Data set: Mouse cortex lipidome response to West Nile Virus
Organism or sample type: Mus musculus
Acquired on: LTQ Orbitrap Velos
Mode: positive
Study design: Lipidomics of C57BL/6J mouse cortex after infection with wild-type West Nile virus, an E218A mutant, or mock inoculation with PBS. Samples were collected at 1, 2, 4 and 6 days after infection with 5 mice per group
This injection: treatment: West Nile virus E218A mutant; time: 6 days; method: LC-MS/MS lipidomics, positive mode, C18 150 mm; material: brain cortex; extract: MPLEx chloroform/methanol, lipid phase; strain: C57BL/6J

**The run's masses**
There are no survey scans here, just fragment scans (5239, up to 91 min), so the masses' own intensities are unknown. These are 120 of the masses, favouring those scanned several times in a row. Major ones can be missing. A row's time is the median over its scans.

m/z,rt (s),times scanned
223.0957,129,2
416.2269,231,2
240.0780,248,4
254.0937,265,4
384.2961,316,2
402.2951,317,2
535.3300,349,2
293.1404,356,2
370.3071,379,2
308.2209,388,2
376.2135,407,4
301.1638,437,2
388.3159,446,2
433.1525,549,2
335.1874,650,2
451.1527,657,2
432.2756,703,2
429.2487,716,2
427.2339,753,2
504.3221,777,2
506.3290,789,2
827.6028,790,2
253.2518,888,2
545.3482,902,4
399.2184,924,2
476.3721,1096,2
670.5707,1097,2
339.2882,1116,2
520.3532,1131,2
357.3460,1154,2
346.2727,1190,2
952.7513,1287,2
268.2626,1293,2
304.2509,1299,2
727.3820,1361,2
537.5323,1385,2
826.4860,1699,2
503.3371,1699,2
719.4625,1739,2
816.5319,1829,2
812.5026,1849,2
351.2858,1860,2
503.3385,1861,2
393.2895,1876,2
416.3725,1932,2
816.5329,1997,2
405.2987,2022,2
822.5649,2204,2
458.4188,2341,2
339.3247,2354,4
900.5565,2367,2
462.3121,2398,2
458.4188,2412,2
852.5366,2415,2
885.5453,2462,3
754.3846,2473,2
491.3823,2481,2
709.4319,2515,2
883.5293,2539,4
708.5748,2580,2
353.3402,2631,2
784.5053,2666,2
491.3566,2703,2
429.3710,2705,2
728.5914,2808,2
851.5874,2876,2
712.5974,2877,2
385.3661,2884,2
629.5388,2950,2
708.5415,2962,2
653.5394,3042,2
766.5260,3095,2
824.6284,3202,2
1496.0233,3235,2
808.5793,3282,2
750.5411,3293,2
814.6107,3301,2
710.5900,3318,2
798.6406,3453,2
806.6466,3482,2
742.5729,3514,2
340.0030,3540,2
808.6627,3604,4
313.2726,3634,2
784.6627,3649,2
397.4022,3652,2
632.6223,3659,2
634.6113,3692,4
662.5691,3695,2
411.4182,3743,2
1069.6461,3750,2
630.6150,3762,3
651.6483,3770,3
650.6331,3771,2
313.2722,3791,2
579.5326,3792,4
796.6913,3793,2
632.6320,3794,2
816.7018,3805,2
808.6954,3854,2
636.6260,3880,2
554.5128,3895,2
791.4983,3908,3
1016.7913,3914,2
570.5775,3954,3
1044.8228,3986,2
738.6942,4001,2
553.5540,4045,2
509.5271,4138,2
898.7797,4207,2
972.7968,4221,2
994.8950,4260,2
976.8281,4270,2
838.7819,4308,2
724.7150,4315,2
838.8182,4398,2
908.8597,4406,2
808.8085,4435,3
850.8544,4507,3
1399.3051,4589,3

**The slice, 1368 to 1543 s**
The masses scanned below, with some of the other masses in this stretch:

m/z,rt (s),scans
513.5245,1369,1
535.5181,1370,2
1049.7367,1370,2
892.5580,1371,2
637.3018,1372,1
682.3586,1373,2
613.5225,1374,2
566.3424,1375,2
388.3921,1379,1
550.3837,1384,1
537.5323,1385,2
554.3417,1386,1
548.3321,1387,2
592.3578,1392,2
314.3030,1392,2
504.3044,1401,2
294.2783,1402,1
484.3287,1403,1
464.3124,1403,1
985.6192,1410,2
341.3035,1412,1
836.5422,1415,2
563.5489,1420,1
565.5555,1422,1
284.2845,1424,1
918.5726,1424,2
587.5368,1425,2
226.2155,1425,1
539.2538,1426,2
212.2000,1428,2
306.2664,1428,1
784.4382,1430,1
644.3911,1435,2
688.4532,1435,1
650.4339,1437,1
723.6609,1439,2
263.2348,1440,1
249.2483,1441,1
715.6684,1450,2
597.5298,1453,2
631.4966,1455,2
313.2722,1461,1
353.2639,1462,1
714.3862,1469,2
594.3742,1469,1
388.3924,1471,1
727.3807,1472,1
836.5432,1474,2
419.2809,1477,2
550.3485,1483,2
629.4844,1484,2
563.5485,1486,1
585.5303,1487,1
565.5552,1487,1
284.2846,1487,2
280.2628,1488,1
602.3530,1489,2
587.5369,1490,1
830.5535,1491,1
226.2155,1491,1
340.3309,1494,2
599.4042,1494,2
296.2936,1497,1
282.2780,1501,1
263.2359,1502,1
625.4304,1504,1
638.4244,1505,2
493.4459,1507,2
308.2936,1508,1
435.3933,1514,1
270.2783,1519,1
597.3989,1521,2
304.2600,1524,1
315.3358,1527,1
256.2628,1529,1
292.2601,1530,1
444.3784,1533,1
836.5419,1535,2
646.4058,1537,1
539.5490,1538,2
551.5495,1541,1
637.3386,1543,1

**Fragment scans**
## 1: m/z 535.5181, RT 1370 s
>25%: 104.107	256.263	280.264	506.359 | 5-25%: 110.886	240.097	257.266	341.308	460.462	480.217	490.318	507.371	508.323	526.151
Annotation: Ion formula C34H67N2O2+; adduct and structure open.
Chance of each structure for C34H66N2O2 [M+H]+:
- N-[(E)-2-(hexadecanoylamino)ethenyl]hexadecanamide, CCCCCCCCCCCCCCCC(=O)NC=CNC(=O)CCCCCCCCCCCCCCC, p=14%
- C=C(NC(=O)CCCCCCCCCCCCCCC)NC(=O)CCCCCCCCCCCCCCC (in silico), p=4%
- none of these, p=82%
Assigned peaks:
- 104.107 C5H14NO+
- 256.263 C16H34NO+
- 280.264 C18H34NO+

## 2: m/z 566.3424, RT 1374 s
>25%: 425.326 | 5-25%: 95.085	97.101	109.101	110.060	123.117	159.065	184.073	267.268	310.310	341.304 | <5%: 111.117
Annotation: Ion formula C27H53NO9P+; adduct and structure open.
Assigned peaks:
- 95.085 C7H11+
- 97.101 C7H13+
- 109.101 C8H13+
- 110.060 C6H8NO+
- 111.117 C8H15+
- 123.117 C9H15+
- 159.065 C7H11O4+
- 184.073 C5H15NO4P+
- 267.268 C18H35O+
- 310.310 C20H40NO+
- 341.304 C21H41O3+
- 425.326 C25H45O5+

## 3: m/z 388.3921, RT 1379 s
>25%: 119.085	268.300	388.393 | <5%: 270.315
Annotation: C27H50N+; most likely C27H50N as [M]+. No structure assigned.
Assigned peaks:
- 119.085 C9H11+
- 268.300 C18H38N+
- 270.315 C18H40N+
- 388.393 C27H50N+ precursor

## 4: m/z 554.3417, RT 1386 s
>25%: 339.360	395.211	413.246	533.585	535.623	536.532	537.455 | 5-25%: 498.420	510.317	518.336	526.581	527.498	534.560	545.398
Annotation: Best ion formula, uncertain: C26H53NO9P+. This scan alone may not settle the call.

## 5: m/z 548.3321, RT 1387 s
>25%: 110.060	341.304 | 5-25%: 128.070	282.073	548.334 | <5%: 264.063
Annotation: Best ion formula, uncertain: C27H51NO8P+. Another ion of the same compound would help confirm this.
Assigned peaks:
- 110.060 C6H8NO+
- 128.070 C6H10NO2+
- 264.063 C9H15NO6P+
- 282.073 C9H17NO7P+
- 341.304 C21H41O3+
- 548.334 C27H51NO8P+ precursor

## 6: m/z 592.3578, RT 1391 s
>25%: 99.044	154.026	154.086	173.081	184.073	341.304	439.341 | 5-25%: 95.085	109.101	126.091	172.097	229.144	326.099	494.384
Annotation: Precursor loses H3PO4 to 494.384. Tentative formulas, best first: C29H55NO9P+ 0.67. Top candidate: [M+H]+ of C29H54NO9P. If C29H55NO9P+: fragment formulas: 494.384 C29H52NO5+, 439.341 C26H47O5+, 341.304 C21H41O3+, 326.099 C11H21NO8P+, 229.144 C12H21O4+, 184.073 C5H15NO4P+, 173.081 C8H13O4+, 172.097 C8H14NO3+, 154.086 C8H12NO2+, 154.026 C3H9NO4P+, 126.091 C7H12NO+, 109.101 C8H13+, 99.044 C5H7O2+, 95.085 C7H11+. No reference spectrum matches.

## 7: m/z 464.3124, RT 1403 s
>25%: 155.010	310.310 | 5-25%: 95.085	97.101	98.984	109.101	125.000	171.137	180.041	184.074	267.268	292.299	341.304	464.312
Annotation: Ion formula C23H47NO6P+; adduct and structure open.
Assigned peaks:
- 95.085 C7H11+
- 97.101 C7H13+
- 98.984 H4O4P+
- 109.101 C8H13+
- 125.000 C2H6O4P+
- 155.010 C3H8O5P+
- 171.137 C10H19O2+
- 180.041 C5H11NO4P+
- 184.074 C5H15NO4P+
- 267.268 C18H35O+
- 292.299 C20H38N+
- 310.310 C20H40NO+
- 341.304 C21H41O3+
- 464.312 C23H47NO6P+ precursor

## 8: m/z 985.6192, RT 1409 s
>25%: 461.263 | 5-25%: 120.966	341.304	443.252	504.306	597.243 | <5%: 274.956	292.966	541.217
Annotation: Ion formula C46H96N2NaO14P2+; adduct and structure open. Likely class: Glycerophospholipids.

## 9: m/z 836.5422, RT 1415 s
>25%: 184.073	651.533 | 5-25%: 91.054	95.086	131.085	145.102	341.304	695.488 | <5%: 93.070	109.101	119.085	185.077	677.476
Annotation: phosphatidylserine; PS 40:6; C46H78NO10P; [M+H]+. Sum composition; the individual chains are not resolved.
Assigned peaks:
- 91.054 C7H7+
- 93.070 C7H9+
- 95.086 C7H11+
- 109.101 C8H13+
- 119.085 C9H11+
- 131.085 C10H11+
- 145.102 C11H13+
- 341.304 C21H41O3+

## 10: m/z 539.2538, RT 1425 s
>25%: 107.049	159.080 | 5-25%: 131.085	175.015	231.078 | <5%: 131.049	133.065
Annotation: Low-mass fragments fit 131.085 C10H11+, 107.049 C7H7O+. Tentative formulas, best first: C31H40O6P+ 0.45. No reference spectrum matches.

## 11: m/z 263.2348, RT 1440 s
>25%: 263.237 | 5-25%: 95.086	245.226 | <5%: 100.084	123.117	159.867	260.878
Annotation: Best ion formula, uncertain: C18H31O+. This scan alone may not settle the call.
Assigned peaks:
- 95.086 C7H11+
- 123.117 C9H15+
- 245.226 C18H29+ loss of H2O
- 263.237 C18H31O+ precursor

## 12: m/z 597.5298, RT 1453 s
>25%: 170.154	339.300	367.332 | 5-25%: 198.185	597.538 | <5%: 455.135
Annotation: Low-mass fragments fit 170.154 C10H20NO+. Tentative formulas, best first: C34H69N4O4+ 0.31. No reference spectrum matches.

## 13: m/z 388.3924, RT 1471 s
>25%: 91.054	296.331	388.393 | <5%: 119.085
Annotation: Ion formula C27H50N+; adduct and structure open. Likely class: Benzene and substituted derivatives.
Assigned peaks:
- 91.054 C7H7+
- 119.085 C9H11+
- 296.331 C20H42N+ loss of C7H8
- 388.393 C27H50N+ precursor

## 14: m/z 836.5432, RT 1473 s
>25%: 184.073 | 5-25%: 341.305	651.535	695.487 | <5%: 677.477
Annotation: [M+H]+ of PS 40:6, C46H78NO10P.
Assigned peaks:
- 184.073 C5H15NO4P+
- 341.305 C21H41O3+
- 651.535 C43H71O4+

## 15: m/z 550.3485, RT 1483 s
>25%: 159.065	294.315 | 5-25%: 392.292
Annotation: [M+H]+ of C27H52NO8P; a weak lead is CCCCCCCCCCCCC=COCC(COP(=O)(O)OCCNC(=O)CCCCC)OC(C)=O or something close to it.
Assigned peaks:
- 159.065 C7H11O4+
- 294.315 C20H40N+
- 392.292 C20H43NO4P+

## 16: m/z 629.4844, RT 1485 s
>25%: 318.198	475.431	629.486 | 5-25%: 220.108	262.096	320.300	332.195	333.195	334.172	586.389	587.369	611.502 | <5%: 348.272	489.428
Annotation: C36H66N2NaO5+; most likely C36H66N2O5 as [M+Na]+. No structure assigned. This scan alone may not settle the call.
Assigned peaks:
- 318.198 C23H26O+•
- 332.195 C18H29NaO4+•
- 475.431 C35H55+
- 629.486 C36H66N2NaO5+ precursor

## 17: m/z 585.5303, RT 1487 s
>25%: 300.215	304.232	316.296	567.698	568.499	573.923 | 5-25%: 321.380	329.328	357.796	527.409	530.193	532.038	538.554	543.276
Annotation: Ion formula C36H70N2NaO2+; adduct and structure open. Another ion of the same compound would help confirm this. Some main peaks are unassigned, so the spectrum may be mixed.

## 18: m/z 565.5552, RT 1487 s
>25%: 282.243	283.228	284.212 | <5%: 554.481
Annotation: Best ion formula, uncertain: C36H71N2O2+. The selected precursor is its M+2 isotope peak.

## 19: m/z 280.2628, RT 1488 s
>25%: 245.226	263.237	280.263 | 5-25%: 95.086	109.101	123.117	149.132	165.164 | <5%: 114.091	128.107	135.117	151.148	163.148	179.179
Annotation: Ion formula C18H34NO+; adduct and structure open.
Assigned peaks:
- 95.086 C7H11+
- 109.101 C8H13+
- 114.091 C6H12NO+
- 123.117 C9H15+
- 128.107 C7H14NO+
- 135.117 C10H15+
- 149.132 C11H17+
- 151.148 C11H19+
- 163.148 C12H19+
- 165.164 C12H21+
- 179.179 C13H23+
- 245.226 C18H29+ loss of H2O + NH3
- 263.237 C18H31O+ loss of NH3
- 280.263 C18H34NO+ precursor

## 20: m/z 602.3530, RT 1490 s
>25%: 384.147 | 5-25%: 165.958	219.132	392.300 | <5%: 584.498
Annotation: Ion formula C34H49N3NaO5+; adduct and structure open. This scan alone may not settle the call.

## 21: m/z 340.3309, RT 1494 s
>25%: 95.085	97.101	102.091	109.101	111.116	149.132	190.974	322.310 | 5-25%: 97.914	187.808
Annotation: Best ion formula, uncertain: C20H42N3O+. This scan alone may not settle the call.
Assigned peaks:
- 95.085 C7H11+
- 97.101 C7H13+
- 102.091 C5H12NO+
- 109.101 C8H13+
- 149.132 C11H17+

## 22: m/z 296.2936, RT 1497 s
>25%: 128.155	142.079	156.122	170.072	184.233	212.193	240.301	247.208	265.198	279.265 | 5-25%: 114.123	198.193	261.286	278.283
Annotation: Best ion formula, uncertain: C19H38NO+. Some main peaks are unassigned, so the spectrum may be mixed.

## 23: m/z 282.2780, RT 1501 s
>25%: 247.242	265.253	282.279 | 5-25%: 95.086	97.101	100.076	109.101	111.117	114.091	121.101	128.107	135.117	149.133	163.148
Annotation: Tentatively the lipid FA 18:1 amide (C18H35NO, [M+H]+).
Assigned peaks:
- 95.086 C7H11+
- 97.101 C7H13+
- 100.076 C5H10NO+
- 109.101 C8H13+
- 111.117 C8H15+
- 114.091 C6H12NO+
- 121.101 C9H13+
- 128.107 C7H14NO+
- 135.117 C10H15+
- 149.133 C11H17+
- 247.242 C18H31+ loss of H2O + NH3
- 265.253 C18H33O+ loss of NH3
- 282.279 C18H36NO+ precursor

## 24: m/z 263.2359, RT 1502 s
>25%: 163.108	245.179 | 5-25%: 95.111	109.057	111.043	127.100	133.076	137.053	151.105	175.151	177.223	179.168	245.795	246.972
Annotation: Ion formula C18H31O+; adduct and structure open. This scan alone may not settle the call. Some main peaks are unassigned, so the spectrum may be mixed.

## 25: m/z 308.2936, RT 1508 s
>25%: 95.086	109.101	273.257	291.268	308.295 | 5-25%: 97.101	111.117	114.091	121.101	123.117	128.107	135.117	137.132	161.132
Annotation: Likely the lipid FA 20:2 amide (C20H37NO, [M+H]+).
Assigned peaks:
- 95.086 C7H11+
- 97.101 C7H13+
- 109.101 C8H13+
- 111.117 C8H15+
- 114.091 C6H12NO+
- 121.101 C9H13+
- 123.117 C9H15+
- 128.107 C7H14NO+
- 135.117 C10H15+
- 137.132 C10H17+
- 161.132 C12H17+
- 273.257 C20H33+ loss of H2O + NH3
- 291.268 C20H35O+ loss of NH3
- 308.295 C20H38NO+ precursor

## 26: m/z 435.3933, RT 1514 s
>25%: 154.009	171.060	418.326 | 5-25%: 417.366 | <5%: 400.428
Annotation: Best ion formula, uncertain: C27H51N2O2+. This scan alone may not settle the call. Some main peaks are unassigned, so the spectrum may be mixed.

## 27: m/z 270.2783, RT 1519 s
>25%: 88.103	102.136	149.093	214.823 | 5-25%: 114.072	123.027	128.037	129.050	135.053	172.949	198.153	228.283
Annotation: Best ion formula, uncertain: C17H36NO+. Some main peaks are unassigned, so the spectrum may be mixed.

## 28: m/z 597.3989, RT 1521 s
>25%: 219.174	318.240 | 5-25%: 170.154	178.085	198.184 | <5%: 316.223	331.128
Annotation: Tentatively Cn1c(=O)n(Cc2cc(C(C)(C)C)c(O)c(C(C)(C)C)c2)c(=O)n(Cc2cc(C(C)(C)C)c(O)c(C(C)(C)C)c2)c1=O (C34H49N3O5, [M+NH4]+). Another ion of the same compound would help confirm this.
Assigned peaks:
- 170.154 C10H20NO+
- 178.085 C10H12NO2+
- 219.174 C15H23O+
- 316.223 C15H30N3O4+
- 331.128 C17H19N2O5+

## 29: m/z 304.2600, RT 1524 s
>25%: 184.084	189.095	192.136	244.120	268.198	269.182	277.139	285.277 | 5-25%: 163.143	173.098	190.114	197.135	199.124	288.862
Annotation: Ion formula C18H35NNaO+; adduct and structure open. Another ion of the same compound would help confirm this.

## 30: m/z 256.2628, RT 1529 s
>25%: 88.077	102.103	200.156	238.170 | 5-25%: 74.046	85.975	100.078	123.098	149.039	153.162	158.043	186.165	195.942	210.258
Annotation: Best ion formula, uncertain: C16H34NO+.

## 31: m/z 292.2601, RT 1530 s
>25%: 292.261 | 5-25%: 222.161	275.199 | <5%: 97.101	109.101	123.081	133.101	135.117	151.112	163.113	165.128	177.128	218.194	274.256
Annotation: Low-mass fragments fit 97.101 C7H13+. No confident formula. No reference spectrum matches.

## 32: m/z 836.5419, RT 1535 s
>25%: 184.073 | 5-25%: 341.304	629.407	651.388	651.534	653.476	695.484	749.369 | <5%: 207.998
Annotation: [M+H]+ of PS 40:6, C46H78NO10P.
Assigned peaks:
- 184.073 C5H15NO4P+
- 341.304 C21H41O3+
- 695.484 C36H72O10P+

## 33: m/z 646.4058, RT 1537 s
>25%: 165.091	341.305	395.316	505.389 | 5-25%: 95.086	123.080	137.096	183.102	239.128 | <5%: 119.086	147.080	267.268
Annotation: Best ion formula, uncertain: C33H61NO9P+.
Assigned peaks:
- 95.086 C7H11+
- 119.086 C9H11+
- 123.080 C8H11O+
- 137.096 C9H13O+
- 147.080 C10H11O+
- 165.091 C10H13O2+
- 183.102 C10H15O3+
- 239.128 C13H19O4+
- 267.268 C18H35O+
- 341.305 C21H41O3+
- 395.316 C24H43O4+
- 505.389 C31H53O5+

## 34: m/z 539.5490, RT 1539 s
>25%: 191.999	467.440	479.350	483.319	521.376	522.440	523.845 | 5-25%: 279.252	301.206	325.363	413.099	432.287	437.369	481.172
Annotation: Best ion formula, uncertain: C34H71N2O2+. This scan alone may not settle the call.

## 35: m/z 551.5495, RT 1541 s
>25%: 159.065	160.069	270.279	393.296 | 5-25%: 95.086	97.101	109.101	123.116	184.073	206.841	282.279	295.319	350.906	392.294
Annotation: Best ion formula, uncertain: C35H71N2O2+. This scan alone may not settle the call.

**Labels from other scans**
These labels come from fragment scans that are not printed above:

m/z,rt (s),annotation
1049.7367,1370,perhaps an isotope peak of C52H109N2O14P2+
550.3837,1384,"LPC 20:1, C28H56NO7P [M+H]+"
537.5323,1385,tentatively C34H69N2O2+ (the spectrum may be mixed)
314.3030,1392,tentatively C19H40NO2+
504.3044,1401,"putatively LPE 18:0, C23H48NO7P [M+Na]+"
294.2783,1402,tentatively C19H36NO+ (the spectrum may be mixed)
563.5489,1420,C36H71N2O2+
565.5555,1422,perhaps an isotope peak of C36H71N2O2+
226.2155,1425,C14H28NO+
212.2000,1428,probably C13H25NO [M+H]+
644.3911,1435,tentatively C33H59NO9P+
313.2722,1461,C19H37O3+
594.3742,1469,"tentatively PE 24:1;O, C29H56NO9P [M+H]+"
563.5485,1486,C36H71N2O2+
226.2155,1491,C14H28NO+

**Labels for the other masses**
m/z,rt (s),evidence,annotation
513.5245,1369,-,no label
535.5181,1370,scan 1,C34H67N2O2+
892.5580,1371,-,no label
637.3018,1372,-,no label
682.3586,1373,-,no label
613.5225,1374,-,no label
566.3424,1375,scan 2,C27H53NO9P+
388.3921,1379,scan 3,probably C27H50N [M]+
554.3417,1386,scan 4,tentatively C26H53NO9P+
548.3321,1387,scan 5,tentatively C27H51NO8P+
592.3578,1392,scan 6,no label
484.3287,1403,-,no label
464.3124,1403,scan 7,C23H47NO6P+
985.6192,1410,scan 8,C46H96N2NaO14P2+
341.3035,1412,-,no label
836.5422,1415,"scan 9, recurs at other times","PS 40:6, C46H78NO10P [M+H]+ (perhaps background, or a peak's tail)"
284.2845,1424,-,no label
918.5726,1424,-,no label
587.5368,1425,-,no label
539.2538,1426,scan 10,no label
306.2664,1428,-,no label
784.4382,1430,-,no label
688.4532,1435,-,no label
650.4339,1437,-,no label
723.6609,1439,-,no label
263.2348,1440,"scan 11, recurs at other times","tentatively C18H31O+ (perhaps background, or a peak's tail)"
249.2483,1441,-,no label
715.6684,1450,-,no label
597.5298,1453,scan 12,no label
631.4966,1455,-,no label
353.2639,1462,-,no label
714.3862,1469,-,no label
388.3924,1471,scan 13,C27H50N+
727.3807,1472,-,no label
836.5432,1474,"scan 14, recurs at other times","PS 40:6, C46H78NO10P [M+H]+ (perhaps background, or a peak's tail)"
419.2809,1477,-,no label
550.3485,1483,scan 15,"tentatively CCCCCCCCCCCCC=COCC(COP(=O)(O)OCCNC(=O)CCCCC)OC(C)=O or an isomer, C27H52NO8P [M+H]+"
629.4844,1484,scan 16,probably C36H66N2O5 [M+Na]+
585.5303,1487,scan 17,probably C36H70N2NaO2+ (the spectrum may be mixed)
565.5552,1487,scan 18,perhaps an isotope peak of C36H71N2O2+
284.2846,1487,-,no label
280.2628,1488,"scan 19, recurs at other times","C18H34NO+ (perhaps background, or a peak's tail)"
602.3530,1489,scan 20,probably C34H49N3NaO5+
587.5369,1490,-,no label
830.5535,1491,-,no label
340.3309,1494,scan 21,tentatively C20H42N3O+
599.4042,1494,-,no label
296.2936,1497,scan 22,tentatively C19H38NO+ (the spectrum may be mixed)
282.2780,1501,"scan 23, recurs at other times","tentatively FA 18:1 amide, C18H35NO [M+H]+, usually a lab contaminant (perhaps background, or a peak's tail)"
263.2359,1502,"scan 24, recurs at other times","probably C18H31O+ (the spectrum may be mixed) (perhaps background, or a peak's tail)"
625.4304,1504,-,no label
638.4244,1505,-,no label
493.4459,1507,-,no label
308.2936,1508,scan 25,"likely FA 20:2 amide, C20H37NO [M+H]+"
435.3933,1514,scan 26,tentatively C27H51N2O2+ (the spectrum may be mixed)
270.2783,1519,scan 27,tentatively C17H36NO+ (the spectrum may be mixed)
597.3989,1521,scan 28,"tentatively Cn1c(=O)n(Cc2cc(C(C)(C)C)c(O)c(C(C)(C)C)c2)c(=O)n(Cc2cc(C(C)(C)C)c(O)c(C(C)(C)C)c2)c1=O, C34H49N3O5 [M+NH4]+, usually a lab contaminant"
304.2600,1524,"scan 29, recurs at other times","probably C18H35NNaO+ (perhaps background, or a peak's tail)"
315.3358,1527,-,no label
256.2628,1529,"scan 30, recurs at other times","tentatively C16H34NO+ (perhaps background, or a peak's tail)"
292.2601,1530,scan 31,no label
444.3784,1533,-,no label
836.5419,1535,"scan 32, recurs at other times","PS 40:6, C46H78NO10P [M+H]+ (perhaps background, or a peak's tail)"
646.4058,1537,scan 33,tentatively C33H61NO9P+
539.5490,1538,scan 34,tentatively C34H71N2O2+
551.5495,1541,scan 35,tentatively C35H71N2O2+
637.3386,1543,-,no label